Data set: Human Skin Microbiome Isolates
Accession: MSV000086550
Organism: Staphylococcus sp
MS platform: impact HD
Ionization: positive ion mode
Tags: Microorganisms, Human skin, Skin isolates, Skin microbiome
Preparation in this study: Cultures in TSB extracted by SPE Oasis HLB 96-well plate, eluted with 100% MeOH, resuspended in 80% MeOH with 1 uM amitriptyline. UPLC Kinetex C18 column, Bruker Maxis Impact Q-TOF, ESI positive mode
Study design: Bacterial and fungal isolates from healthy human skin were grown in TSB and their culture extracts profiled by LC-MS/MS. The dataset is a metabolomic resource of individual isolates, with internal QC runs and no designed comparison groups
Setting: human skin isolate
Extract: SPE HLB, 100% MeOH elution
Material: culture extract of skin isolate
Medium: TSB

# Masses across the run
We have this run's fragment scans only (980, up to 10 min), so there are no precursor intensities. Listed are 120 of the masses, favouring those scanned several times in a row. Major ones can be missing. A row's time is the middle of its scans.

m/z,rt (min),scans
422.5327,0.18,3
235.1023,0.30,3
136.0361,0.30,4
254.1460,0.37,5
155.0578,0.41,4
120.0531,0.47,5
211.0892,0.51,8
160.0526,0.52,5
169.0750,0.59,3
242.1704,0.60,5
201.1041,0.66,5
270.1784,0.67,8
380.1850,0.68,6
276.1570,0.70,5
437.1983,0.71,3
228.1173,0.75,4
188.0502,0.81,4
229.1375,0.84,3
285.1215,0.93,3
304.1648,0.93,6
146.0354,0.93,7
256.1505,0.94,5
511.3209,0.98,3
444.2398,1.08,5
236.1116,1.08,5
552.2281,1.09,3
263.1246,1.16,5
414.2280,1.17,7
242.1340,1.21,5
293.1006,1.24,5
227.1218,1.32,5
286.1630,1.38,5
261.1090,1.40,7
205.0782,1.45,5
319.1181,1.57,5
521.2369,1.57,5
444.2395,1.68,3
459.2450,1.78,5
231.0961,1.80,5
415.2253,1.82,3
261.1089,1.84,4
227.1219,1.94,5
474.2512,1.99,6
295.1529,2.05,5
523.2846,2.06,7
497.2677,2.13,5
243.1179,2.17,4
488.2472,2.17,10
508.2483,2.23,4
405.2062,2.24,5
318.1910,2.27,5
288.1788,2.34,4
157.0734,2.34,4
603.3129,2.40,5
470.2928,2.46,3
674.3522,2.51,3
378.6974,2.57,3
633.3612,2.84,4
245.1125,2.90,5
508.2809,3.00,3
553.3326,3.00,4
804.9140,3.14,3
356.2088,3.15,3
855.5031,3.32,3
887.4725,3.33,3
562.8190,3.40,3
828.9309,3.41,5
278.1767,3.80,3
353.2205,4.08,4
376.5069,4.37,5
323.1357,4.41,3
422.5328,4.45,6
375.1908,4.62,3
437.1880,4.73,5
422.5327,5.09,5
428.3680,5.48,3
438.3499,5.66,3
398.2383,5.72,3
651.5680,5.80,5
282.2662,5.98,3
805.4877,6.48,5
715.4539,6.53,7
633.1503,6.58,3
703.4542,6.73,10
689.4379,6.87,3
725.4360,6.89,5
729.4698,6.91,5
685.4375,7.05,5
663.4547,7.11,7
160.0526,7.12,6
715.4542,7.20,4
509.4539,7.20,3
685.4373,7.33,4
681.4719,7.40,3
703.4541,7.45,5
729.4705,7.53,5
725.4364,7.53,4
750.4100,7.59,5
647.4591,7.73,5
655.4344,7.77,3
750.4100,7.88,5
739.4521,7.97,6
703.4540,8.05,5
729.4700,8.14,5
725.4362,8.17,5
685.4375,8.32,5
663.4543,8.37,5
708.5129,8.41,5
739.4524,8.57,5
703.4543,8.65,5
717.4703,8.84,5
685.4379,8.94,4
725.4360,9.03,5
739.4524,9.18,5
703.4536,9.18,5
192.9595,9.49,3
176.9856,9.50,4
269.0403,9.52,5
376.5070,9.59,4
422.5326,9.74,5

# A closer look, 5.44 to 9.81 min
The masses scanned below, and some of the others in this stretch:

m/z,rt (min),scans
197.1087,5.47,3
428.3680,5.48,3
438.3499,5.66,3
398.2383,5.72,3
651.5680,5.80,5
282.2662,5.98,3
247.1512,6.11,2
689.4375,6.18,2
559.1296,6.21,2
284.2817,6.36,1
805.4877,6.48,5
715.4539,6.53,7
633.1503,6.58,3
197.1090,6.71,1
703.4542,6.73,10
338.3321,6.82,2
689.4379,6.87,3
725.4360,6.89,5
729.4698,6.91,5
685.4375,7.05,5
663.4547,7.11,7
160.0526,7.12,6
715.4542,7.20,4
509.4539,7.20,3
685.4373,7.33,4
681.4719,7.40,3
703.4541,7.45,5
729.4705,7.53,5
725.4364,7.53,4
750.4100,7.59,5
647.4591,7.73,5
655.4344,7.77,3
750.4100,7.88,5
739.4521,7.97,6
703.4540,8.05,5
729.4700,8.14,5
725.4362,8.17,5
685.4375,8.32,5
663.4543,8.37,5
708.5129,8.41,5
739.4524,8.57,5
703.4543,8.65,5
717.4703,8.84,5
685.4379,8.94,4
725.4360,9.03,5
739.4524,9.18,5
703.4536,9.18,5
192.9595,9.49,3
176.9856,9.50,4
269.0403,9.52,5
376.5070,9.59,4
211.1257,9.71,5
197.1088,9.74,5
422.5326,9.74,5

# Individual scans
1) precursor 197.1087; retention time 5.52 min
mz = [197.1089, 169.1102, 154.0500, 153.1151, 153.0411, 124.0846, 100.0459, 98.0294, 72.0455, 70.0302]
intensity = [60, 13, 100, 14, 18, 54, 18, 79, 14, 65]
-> Unassigned.

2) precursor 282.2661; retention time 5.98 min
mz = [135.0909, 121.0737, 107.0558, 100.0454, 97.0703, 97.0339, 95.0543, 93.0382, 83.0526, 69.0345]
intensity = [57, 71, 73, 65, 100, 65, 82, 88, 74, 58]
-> Not annotated.

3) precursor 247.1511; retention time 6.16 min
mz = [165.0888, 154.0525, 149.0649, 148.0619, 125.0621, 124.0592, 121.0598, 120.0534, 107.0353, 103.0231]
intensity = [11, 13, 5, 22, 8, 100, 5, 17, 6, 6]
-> Not annotated.

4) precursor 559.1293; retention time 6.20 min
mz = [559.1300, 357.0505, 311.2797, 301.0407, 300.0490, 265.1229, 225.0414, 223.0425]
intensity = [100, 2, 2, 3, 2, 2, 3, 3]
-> Best ion formula, uncertain: C26H25ClN6NaO3S+. A better scan would help confirm this.
Possible structures for C26H25ClN6O3S [M+Na]+ (probability): N#CCCN(C1CCCC1)S(=O)(=O)c1ccc(Nc2ncc3c(n2)-c2ccc(Cl)cc2NC(=O)C3)cc1 0.08; [C-]#[N+]CCN(C1CCCC1)S(=O)(=O)c1ccc(Nc2ncc3c(n2)-c2ccc(Cl)cc2NC(=O)C3)cc1 0.03; not listed 0.89

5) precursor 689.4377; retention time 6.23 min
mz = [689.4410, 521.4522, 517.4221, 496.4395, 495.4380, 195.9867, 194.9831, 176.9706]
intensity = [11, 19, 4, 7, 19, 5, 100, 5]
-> Ion formula C34H67NaO10P+; adduct and structure open. Another ion of the same compound would help confirm this.

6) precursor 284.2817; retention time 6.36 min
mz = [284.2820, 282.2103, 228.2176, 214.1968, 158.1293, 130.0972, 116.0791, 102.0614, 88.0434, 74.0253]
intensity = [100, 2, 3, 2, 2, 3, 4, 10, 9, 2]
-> Losses from the precursor: C4H8 to 228.2176.

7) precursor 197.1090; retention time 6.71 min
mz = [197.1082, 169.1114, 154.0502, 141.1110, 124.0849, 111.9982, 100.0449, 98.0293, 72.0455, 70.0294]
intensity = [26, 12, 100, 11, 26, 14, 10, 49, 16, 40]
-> Unassigned.

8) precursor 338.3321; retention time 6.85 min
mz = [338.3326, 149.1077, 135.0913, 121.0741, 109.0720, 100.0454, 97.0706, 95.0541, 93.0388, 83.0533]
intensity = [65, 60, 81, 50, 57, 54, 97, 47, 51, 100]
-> Low-mass fragments fit 135.0913 C8H11N2+.

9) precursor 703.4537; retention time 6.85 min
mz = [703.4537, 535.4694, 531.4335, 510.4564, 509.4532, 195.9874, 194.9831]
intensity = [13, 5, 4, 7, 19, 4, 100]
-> Best ion formula, uncertain: C35H69NaO10P+. Another ion of the same compound would help confirm this.

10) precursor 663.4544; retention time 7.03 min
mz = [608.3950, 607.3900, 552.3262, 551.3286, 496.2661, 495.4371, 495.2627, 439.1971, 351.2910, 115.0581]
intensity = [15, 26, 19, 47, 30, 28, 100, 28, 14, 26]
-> Ion formula C42H64O4P+; adduct and structure open. A better scan would help confirm this.

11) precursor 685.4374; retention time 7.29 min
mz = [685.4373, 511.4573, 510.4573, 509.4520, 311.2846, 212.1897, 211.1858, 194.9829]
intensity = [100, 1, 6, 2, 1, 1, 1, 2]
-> Best ion formula, uncertain: C37H67O7P2+. A better scan would help confirm this.

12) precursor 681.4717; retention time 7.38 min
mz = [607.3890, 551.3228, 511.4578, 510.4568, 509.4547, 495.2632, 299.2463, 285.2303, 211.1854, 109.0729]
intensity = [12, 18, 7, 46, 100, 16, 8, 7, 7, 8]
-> Best ion formula, uncertain: C35H70O10P+.
Peak assignments: 509.4547 C32H61O4+

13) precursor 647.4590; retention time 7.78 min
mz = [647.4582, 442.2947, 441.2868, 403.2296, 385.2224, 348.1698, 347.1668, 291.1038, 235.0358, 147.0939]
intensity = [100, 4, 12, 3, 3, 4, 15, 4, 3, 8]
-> Best ion formula, uncertain: C42H64O3P+. A better scan would help confirm this.

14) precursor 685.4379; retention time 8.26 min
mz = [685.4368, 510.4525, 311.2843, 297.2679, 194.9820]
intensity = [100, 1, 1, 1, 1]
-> Ion formula C42H63NaO4P+; adduct and structure open. Another ion of the same compound would help confirm this.
Peak assignments: 194.9820 C6H5NaO4P+; 685.4368 precursor

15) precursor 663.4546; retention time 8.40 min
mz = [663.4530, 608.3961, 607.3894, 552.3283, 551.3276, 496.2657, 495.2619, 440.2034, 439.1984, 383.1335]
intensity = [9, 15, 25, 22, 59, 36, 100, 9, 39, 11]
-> Ion formula C42H64O4P+; adduct and structure open. A better scan would help confirm this.

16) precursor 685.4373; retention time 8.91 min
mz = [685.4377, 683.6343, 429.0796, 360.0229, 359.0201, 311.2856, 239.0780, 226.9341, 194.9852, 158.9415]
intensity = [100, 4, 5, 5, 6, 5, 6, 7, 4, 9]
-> Ion formula C42H63NaO4P+; adduct and structure open. Another ion of the same compound would help confirm this.

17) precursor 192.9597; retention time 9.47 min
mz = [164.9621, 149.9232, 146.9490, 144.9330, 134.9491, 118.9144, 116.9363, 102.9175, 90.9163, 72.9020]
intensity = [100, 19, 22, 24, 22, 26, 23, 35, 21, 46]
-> Likely inorganic or metal-containing ion.

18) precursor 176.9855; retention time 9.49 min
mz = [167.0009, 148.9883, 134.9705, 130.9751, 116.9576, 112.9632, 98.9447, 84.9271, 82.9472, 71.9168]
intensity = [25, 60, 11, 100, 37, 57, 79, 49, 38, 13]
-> Likely inorganic or metal-containing ion.

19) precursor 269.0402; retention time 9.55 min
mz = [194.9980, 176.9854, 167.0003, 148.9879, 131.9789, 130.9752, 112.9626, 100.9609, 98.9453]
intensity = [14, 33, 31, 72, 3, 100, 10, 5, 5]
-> Likely inorganic or metal-containing ion.

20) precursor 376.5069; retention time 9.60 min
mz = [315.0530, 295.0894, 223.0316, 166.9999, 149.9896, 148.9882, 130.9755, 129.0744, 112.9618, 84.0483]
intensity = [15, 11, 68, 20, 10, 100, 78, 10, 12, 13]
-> Likely inorganic or metal-containing ion. A better scan would help confirm this.

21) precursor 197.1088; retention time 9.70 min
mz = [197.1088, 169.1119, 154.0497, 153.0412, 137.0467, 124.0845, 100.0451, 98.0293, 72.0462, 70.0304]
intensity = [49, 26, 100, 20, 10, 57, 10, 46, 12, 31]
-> Likely inorganic or metal-containing ion. A better scan would help confirm this.

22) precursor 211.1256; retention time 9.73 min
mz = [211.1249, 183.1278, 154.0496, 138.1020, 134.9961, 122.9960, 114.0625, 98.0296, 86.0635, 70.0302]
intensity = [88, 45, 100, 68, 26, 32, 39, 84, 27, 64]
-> No annotation.

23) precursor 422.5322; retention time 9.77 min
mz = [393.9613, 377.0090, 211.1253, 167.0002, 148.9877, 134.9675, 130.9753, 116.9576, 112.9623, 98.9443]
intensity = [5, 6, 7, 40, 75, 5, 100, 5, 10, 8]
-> Likely inorganic or metal-containing ion.

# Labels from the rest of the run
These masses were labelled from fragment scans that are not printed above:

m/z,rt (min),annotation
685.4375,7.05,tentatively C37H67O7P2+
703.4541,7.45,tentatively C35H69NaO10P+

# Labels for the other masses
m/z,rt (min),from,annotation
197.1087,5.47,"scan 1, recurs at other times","unassigned (perhaps background, or a peak's tail)"
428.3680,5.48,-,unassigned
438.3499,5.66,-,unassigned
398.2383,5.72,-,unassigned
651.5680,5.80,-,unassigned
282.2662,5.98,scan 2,unassigned
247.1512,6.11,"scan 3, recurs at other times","unassigned (perhaps background, or a peak's tail)"
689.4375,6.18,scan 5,probably C34H67NaO10P+
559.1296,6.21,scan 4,tentatively C26H25ClN6NaO3S+
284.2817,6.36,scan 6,unassigned
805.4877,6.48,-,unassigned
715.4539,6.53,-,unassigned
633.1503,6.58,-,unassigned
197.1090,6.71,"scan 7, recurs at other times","unassigned (perhaps background, or a peak's tail)"
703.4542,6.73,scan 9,tentatively C35H69NaO10P+
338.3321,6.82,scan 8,unassigned
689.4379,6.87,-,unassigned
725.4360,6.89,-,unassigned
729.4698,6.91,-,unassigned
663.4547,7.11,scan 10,probably C42H64O4P+
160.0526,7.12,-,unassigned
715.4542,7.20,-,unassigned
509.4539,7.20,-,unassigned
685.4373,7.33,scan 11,tentatively C37H67O7P2+
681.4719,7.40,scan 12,tentatively C35H70O10P+
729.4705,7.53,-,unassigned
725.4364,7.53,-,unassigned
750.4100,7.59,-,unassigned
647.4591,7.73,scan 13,tentatively C42H64O3P+
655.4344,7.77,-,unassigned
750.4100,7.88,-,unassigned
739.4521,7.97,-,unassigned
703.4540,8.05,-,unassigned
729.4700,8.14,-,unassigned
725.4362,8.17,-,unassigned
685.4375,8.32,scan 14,probably C42H63NaO4P+
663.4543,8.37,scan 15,probably C42H64O4P+
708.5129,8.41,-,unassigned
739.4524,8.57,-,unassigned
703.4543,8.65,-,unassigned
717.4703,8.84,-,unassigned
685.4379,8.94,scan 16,probably C42H63NaO4P+
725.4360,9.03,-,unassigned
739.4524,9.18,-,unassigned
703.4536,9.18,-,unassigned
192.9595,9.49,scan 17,probably an inorganic or metal-containing ion
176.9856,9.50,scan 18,probably an inorganic or metal-containing ion
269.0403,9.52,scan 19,probably an inorganic or metal-containing ion
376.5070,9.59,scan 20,probably an inorganic or metal-containing ion
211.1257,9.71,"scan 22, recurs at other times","unassigned (perhaps background, or a peak's tail)"
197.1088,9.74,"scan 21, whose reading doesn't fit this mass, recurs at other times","unassigned (perhaps background, or a peak's tail)"
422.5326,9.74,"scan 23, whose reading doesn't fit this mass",unassigned